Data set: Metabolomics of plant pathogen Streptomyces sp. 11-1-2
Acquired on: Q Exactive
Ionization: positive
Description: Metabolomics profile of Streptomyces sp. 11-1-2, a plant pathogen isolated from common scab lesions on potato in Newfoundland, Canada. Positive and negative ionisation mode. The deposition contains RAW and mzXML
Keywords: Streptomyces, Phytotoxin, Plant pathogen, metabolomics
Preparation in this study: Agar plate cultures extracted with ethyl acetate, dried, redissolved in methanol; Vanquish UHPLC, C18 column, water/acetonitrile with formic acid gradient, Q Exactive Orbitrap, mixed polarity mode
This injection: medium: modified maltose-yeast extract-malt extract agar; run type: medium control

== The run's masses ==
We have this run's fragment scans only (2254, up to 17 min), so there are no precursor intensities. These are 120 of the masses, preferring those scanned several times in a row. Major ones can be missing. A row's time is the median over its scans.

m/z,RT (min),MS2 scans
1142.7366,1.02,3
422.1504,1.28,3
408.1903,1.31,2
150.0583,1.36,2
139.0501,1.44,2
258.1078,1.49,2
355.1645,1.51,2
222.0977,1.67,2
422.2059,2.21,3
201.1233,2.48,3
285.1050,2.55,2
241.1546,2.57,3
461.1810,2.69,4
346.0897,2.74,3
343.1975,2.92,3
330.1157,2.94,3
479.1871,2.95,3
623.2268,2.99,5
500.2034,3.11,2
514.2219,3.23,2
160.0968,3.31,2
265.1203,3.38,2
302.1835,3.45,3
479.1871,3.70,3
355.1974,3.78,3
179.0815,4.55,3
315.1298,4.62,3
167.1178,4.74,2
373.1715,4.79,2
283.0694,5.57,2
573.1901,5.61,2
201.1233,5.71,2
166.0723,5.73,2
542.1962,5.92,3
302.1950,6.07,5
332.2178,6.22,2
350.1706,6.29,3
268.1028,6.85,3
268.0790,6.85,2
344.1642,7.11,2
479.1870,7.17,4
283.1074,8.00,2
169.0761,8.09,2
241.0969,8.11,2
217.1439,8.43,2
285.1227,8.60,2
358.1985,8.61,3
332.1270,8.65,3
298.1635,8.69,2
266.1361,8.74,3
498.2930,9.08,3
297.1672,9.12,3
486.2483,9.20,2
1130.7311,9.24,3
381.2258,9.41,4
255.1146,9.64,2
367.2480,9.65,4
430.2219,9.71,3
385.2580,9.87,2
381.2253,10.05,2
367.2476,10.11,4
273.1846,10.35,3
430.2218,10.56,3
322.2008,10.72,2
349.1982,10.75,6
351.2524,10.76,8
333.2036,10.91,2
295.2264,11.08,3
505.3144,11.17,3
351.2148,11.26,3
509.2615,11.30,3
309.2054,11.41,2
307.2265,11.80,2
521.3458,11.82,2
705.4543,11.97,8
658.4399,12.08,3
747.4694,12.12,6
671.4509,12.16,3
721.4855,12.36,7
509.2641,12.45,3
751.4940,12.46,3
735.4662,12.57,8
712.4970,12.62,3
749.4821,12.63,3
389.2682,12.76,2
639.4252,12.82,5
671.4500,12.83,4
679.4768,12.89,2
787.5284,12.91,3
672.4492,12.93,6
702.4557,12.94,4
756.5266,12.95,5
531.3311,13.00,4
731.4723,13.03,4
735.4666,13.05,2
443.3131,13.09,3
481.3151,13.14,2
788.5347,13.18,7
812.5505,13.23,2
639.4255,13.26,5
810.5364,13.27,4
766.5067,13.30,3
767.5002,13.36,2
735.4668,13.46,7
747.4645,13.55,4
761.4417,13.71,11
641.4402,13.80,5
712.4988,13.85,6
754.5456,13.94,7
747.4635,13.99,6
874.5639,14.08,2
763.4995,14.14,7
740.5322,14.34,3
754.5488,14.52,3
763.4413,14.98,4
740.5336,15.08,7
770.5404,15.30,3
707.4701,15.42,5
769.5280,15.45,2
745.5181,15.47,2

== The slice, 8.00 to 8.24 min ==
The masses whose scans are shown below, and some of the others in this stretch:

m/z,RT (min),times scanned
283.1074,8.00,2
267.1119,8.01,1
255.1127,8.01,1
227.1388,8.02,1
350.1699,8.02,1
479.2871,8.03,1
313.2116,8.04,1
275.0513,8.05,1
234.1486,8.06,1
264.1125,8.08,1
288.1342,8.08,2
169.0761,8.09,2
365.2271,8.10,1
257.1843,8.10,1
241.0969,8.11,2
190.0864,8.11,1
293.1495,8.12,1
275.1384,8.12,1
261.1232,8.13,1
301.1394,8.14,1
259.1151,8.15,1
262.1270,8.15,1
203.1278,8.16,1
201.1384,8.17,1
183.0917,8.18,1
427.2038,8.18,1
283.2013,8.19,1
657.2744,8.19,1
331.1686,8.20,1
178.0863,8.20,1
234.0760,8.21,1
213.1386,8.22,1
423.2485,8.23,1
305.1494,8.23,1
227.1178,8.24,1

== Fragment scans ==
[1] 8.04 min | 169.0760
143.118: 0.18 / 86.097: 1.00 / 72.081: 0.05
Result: By mass alone: 86.097 C5H12N+. Often a marker: 86.097 (leucine or isoleucine immonium); isomers are possible.

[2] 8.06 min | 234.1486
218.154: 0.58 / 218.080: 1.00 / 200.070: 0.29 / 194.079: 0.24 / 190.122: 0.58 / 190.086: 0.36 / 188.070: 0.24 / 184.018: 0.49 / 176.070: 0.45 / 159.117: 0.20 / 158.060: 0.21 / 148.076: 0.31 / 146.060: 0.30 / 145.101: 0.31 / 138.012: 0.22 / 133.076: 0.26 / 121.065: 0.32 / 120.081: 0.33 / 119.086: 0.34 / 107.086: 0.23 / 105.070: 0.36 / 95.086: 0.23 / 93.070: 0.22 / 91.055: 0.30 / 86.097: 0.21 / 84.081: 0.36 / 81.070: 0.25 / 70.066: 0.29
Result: Best ion formula, uncertain: C14H20NO2+. Estimated probability 0.81.
Assigned peaks:
  81.070: C6H9+
  91.055: C7H7+
  93.070: C7H9+
  95.086: C7H11+
  105.070: C8H9+
  107.086: C8H11+
  119.086: C9H11+
  121.065: C8H9O+
  145.101: C11H13+ (C3H7NO2 lost)
  159.117: C12H15+ (C2H5NO2 lost)
  176.070: C10H10NO2+ (C4H10 lost)
  190.086: C11H12NO2+ (C3H8 lost)

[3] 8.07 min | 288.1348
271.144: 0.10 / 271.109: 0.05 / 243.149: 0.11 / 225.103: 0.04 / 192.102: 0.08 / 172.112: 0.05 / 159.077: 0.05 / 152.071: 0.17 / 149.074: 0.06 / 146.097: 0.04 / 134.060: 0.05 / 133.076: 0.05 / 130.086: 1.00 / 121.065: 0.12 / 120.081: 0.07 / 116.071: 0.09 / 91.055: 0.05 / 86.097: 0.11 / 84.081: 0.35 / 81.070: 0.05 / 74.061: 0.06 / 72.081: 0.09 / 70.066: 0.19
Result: Ranked ion formulas (unconfirmed): C15H18N3O3+ 0.45. By mass alone: 152.071 C8H10NO2+, 130.086 C6H12NO2+, 121.065 C8H9O+, 120.081 C8H10N+, 116.071 C5H10NO2+, 91.055 C7H7+, 86.097 C5H12N+, 84.081 C5H10N+. Often a marker: 84.081 (lysine or pipecolate immonium); isomers are possible.

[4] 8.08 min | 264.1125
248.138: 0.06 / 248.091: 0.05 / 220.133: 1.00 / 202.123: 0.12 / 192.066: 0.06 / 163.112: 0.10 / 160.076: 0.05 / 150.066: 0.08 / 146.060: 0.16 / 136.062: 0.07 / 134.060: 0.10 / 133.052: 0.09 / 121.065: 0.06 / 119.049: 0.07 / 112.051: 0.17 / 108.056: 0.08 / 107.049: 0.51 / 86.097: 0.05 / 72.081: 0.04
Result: By mass alone: 150.066 C7H8N3O+, 121.065 C8H9O+, 112.051 C4H6N3O+, 108.056 C5H6N3+, 107.049 C7H7O+.

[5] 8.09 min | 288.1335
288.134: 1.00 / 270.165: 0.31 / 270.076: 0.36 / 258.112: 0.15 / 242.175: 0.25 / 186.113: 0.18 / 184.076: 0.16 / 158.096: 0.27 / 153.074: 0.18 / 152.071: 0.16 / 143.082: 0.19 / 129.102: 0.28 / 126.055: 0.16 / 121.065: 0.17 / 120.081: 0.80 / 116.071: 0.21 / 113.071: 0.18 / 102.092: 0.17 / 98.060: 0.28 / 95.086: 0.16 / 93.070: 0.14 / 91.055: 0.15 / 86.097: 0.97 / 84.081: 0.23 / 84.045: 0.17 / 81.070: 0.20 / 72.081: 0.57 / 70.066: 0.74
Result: Best ion formula, uncertain: C15H18N3O3+. A better scan would help confirm this. Estimated probability 0.59.
Assigned peaks:
  70.066: C4H8N+
  72.081: C4H10N+
  81.070: C6H9+
  84.045: C4H6NO+
  84.081: C5H10N+
  86.097: C5H12N+
  91.055: C7H7+
  93.070: C7H9+
  95.086: C7H11+
  98.060: C5H8NO+
  102.092: C5H12NO+
  113.071: C5H9N2O+
  116.071: C5H10NO2+
  120.081: C8H10N+
  121.065: C8H9O+
  126.055: C6H8NO2+
  129.102: C6H13N2O+
  143.082: C6H11N2O2+
  152.071: C8H10NO2+
  158.096: C11H12N+
  184.076: C12H10NO+
  288.134: C15H18N3O3+ precursor

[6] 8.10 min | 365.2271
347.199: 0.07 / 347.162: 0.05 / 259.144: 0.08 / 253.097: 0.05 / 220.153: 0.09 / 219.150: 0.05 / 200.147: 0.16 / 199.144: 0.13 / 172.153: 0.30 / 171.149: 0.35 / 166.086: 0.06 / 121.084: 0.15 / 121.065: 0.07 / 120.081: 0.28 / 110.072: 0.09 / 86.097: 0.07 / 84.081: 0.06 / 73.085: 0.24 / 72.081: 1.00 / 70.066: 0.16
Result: By mass alone: 171.149 C9H19N2O+, 121.065 C8H9O+, 120.081 C8H10N+, 110.072 C5H8N3+, 86.097 C5H12N+, 84.081 C5H10N+. Often a marker: 120.081 (phenylalanine immonium); isomers are possible.

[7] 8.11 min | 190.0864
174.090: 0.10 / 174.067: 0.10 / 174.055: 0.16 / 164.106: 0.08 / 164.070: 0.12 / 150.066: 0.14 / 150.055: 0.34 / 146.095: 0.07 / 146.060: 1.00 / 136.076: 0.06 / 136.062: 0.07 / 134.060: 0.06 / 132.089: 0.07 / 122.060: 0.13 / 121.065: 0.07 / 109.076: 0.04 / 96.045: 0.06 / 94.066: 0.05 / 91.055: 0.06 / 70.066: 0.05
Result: Composition C11H12NO2+; not identified further. Estimated probability 1.00.
Assigned peaks:
  70.066: C4H8N+
  91.055: C7H7+ (C4H5NO2 lost)
  94.066: C6H8N+ (C5H4O2 lost)
  96.045: C5H6NO+ (C6H6O lost)
  121.065: C8H9O+ (C3H3NO lost)
  122.060: C7H8NO+ (C4H4O lost)
  134.060: C8H8NO+ (C3H4O lost)
  136.076: C8H10NO+ (C3H2O lost)
  146.060: C9H8NO+ (C2H4O lost)
  150.055: C8H8NO2+ (C3H4 lost)
  164.070: C9H10NO2+ (C2H2 lost)
  174.055: C10H8NO2+ (CH4 lost)

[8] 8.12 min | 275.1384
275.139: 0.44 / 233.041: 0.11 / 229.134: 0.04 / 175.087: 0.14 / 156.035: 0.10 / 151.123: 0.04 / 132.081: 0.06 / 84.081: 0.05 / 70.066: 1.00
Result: Best ion formula, uncertain: C15H19N2O3+. A better scan would help confirm this. Estimated probability 0.67.
Assigned peaks:
  70.066: C4H8N+
  84.081: C5H10N+
  132.081: C9H10N+
  151.123: C9H15N2+
  175.087: C10H11N2O+
  229.134: C14H17N2O+ (CH2O2 lost)
  275.139: C15H19N2O3+ precursor

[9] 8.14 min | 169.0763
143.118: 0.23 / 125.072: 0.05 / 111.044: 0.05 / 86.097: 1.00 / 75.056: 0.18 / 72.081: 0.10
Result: By mass alone: 86.097 C5H12N+, 75.056 C2H7N2O+. Often a marker: 86.097 (leucine or isoleucine immonium); isomers are possible.

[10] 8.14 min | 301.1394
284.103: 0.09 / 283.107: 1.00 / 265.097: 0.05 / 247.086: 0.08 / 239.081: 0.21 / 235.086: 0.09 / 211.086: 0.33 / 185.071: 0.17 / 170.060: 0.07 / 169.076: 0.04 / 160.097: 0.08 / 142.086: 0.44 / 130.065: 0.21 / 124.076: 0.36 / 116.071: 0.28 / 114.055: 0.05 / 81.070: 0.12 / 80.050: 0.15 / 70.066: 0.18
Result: C13H21N2O6+; most likely C13H20N2O6 as [M+H]+. No structure assigned. Estimated probability 0.88.
Assigned peaks:
  70.066: C4H8N+
  80.050: C5H6N+
  81.070: C6H9+
  114.055: C5H8NO2+
  116.071: C5H10NO2+
  124.076: C7H10NO+
  130.065: C9H8N+
  142.086: C7H12NO2+
  160.097: C7H14NO3+
  169.076: C11H9N2+
  170.060: C11H8NO+
  185.071: C11H9N2O+
  211.086: C13H11N2O+

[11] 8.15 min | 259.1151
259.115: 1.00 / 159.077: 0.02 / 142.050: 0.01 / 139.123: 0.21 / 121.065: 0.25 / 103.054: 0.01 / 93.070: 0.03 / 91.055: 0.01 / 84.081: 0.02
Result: Ranked ion formulas (unconfirmed): C8H15N6O4+ 0.12. By mass alone: 139.123 C8H15N2+, 121.065 C8H9O+, 103.054 C8H7+, 93.070 C7H9+.

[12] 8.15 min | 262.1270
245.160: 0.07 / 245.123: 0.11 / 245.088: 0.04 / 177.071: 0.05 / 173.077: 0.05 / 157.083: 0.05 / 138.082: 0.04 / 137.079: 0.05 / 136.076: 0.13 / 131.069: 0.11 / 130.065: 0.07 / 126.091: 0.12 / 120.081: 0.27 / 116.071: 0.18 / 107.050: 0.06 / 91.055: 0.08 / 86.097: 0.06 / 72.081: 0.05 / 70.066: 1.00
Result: By mass alone: 136.076 C8H10NO+, 130.065 C9H8N+, 126.091 C7H12NO+, 120.081 C8H10N+, 116.071 C5H10NO2+, 107.050 C7H7O+, 91.055 C7H7+, 86.097 C5H12N+. Often a marker: 120.081 (phenylalanine immonium); isomers are possible.

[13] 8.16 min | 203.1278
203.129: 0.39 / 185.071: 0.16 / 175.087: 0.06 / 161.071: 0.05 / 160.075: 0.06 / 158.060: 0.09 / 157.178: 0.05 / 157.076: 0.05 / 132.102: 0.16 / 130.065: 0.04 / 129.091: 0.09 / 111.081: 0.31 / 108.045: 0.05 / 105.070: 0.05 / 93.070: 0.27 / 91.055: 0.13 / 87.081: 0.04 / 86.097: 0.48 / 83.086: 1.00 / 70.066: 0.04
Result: By mass alone: 157.076 C10H9N2+, 132.102 C6H14NO2+, 129.091 C7H13O2+, 111.081 C7H11O+, 86.097 C5H12N+, 83.086 C6H11+. Often a marker: 86.097 (leucine or isoleucine immonium); isomers are possible.

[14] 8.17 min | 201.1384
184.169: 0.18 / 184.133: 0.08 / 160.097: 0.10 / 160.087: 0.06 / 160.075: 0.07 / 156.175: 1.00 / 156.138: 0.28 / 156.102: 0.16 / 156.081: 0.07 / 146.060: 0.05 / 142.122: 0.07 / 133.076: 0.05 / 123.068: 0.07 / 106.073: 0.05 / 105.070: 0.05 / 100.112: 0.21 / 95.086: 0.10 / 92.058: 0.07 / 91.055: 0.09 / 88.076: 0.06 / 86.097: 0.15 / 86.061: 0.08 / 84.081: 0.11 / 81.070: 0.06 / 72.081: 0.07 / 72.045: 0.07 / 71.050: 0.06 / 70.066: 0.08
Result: By mass alone: 156.081 C11H10N+, 133.076 C8H9N2+, 105.070 C8H9+, 100.112 C6H14N+, 95.086 C7H11+, 91.055 C7H7+, 86.097 C5H12N+, 84.081 C5H10N+, 81.070 C6H9+.

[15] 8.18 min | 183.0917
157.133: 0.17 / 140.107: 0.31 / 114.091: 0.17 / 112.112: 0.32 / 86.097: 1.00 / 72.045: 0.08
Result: By mass alone: 86.097 C5H12N+. Often a marker: 86.097 (leucine or isoleucine immonium); isomers are possible.

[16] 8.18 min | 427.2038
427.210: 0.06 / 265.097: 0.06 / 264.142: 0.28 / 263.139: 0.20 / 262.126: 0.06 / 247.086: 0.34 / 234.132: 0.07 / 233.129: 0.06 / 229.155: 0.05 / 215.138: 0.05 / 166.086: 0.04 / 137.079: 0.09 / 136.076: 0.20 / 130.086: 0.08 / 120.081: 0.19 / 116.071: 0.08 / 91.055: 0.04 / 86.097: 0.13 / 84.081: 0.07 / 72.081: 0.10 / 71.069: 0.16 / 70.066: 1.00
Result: By mass alone: 136.076 C8H10NO+, 130.086 C6H12NO2+, 120.081 C8H10N+, 116.071 C5H10NO2+, 86.097 C5H12N+, 84.081 C5H10N+. Often a marker: 136.076 (tyrosine immonium), 120.081 (phenylalanine immonium); isomers are possible.

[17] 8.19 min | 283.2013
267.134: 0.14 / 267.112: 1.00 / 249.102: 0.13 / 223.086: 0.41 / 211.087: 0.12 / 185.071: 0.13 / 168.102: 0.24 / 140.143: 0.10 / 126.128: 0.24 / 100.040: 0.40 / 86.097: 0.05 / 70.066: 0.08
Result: By mass alone: 140.143 C9H18N+, 126.128 C8H16N+, 100.040 C4H6NO2+.

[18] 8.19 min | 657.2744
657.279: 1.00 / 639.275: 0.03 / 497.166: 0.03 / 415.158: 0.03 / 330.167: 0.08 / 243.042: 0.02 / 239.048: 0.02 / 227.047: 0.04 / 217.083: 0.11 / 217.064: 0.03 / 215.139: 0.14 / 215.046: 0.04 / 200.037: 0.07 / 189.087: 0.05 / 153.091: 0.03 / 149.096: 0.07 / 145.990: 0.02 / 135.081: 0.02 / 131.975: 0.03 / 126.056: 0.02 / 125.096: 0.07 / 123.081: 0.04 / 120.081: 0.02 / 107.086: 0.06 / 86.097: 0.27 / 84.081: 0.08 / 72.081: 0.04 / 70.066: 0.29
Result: By mass alone: 153.091 C9H13O2+, 149.096 C10H13O+, 135.081 C9H11O+, 126.056 C6H8NO2+, 125.096 C8H13O+, 123.081 C8H11O+, 120.081 C8H10N+, 107.086 C8H11+, 86.097 C5H12N+, 84.081 C5H10N+. Often a marker: 86.097 (leucine or isoleucine immonium), 84.081 (lysine or pipecolate immonium); isomers are possible.

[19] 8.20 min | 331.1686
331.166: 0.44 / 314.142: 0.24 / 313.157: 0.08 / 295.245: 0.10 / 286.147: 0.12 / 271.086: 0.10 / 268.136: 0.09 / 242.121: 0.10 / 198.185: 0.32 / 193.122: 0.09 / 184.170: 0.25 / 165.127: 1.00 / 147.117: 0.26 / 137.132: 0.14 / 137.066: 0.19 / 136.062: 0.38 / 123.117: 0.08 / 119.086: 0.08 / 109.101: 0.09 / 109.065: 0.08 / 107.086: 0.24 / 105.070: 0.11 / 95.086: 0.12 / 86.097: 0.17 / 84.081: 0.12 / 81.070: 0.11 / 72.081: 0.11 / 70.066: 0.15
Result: Composition C15H27N2O4S+; not identified further. Estimated probability 0.99.
Assigned peaks:
  70.066: C4H8N+
  72.081: C4H10N+
  81.070: C6H9+
  84.081: C5H10N+
  86.097: C5H12N+
  95.086: C7H11+
  105.070: C8H9+
  107.086: C8H11+
  109.065: C7H9O+
  109.101: C8H13+
  119.086: C9H11+
  123.117: C9H15+
  137.132: C10H17+
  147.117: C11H15+
  165.127: C11H17O+
  184.170: C11H22NO+
  193.122: C12H17O2+
  198.185: C12H24NO+
  242.121: C12H20NO2S+ (C3H7NO2 lost)
  268.136: C14H22NO2S+ (CH5NO2 lost)
  286.147: C14H24NO3S+ (CH3NO lost)
  314.142: C15H24NO4S+ (NH3 lost)
  331.166: C15H27N2O4S+ precursor

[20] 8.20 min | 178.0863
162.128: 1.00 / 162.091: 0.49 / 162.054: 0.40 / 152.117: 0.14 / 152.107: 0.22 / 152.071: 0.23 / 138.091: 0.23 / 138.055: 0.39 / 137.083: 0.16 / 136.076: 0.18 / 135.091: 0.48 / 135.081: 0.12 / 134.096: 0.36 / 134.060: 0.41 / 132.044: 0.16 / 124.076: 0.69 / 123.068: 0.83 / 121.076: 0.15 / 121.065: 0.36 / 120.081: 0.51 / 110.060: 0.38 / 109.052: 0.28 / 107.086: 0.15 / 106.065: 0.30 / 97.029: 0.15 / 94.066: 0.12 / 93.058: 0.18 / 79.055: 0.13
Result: Composition C10H12NO2+; not identified further. Estimated probability 0.96.
Assigned peaks:
  79.055: C6H7+ (C4H5NO2 lost)
  93.058: C6H7N+•
  94.066: C6H8N+ (C4H4O2 lost)
  97.029: C5H5O2+ (C5H7N lost)
  106.065: C7H8N+ (C3H4O2 lost)
  107.086: C8H11+ (C2HNO2 lost)
  109.052: C6H7NO+•
  110.060: C6H8NO+ (C4H4O lost)
  120.081: C8H10N+ (C2H2O2 lost)
  121.065: C8H9O+ (C2H3NO lost)
  123.068: C7H9NO+•
  124.076: C7H10NO+ (C3H2O lost)
  132.044: C8H6NO+ (C2H6O lost)
  134.060: C8H8NO+ (C2H4O lost)
  134.096: C9H12N+ (CO2 lost)
  135.081: C9H11O+ (HNCO lost)
  136.076: C8H10NO+ (C2H2O lost)
  137.083: C8H11NO+•
  138.055: C7H8NO2+ (C3H4 lost)
  152.071: C8H10NO2+ (C2H2 lost)
  162.054: C9H8NO2+ (CH4 lost)

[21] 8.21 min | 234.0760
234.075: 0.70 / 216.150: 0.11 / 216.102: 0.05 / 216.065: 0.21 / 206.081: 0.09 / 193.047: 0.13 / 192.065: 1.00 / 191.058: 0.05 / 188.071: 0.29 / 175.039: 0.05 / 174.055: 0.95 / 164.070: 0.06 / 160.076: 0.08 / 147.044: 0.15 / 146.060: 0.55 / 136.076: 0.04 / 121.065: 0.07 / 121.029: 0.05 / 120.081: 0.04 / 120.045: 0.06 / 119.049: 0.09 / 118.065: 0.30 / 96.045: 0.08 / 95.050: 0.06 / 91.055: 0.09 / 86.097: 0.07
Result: Composition C12H12NO4+; not identified further. Estimated probability 1.00.
Assigned peaks:
  91.055: C7H7+
  95.050: C6H7O+
  96.045: C5H6NO+
  118.065: C8H8N+
  119.049: C8H7O+
  120.045: C7H6NO+
  120.081: C8H10N+
  121.029: C7H5O2+
  121.065: C8H9O+
  136.076: C8H10NO+ (C4H2O3 lost)
  146.060: C9H8NO+ (C3H4O3 lost)
  147.044: C9H7O2+ (C3H5NO2 lost)
  160.076: C10H10NO+ (C2H2O3 lost)
  164.070: C9H10NO2+ (C3H2O2 lost)
  174.055: C10H8NO2+ (C2H4O2 lost)
  175.039: C10H7O3+ (C2H5NO lost)
  188.071: C11H10NO2+ (CH2O2 lost)
  192.065: C10H10NO3+ (C2H2O lost)
  206.081: C11H12NO3+ (CO lost)
  216.065: C12H10NO3+ (H2O lost)
  234.075: C12H12NO4+ precursor

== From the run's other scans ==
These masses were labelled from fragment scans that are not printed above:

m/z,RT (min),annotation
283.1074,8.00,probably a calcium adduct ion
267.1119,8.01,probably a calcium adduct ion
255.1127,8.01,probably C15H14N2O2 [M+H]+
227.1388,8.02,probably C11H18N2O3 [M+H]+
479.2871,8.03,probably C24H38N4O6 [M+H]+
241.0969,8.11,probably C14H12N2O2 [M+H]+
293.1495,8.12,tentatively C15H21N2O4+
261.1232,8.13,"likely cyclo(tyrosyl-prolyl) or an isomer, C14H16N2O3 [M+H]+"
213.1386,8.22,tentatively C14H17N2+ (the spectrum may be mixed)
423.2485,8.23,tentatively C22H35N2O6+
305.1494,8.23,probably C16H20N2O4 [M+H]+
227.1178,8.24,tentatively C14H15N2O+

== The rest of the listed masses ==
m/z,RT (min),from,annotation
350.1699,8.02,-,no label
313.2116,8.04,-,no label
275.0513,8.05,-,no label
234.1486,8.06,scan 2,tentatively C14H20NO2+
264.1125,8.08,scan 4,no label
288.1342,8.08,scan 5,tentatively C15H18N3O3+
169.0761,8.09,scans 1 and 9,no label
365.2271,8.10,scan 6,no label
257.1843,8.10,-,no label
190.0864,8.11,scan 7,C11H12NO2+
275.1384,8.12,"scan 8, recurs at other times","tentatively C15H19N2O3+ (perhaps background, or a peak's tail)"
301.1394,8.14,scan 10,probably C13H20N2O6 [M+H]+
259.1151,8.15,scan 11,no label
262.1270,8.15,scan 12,no label
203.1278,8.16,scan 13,no label
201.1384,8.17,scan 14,no label
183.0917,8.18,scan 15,no label
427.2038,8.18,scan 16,no label
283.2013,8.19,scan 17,no label
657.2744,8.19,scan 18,no label
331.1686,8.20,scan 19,C15H27N2O4S+
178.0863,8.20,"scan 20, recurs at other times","C10H12NO2+ (perhaps background, or a peak's tail)"
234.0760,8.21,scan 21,C12H12NO4+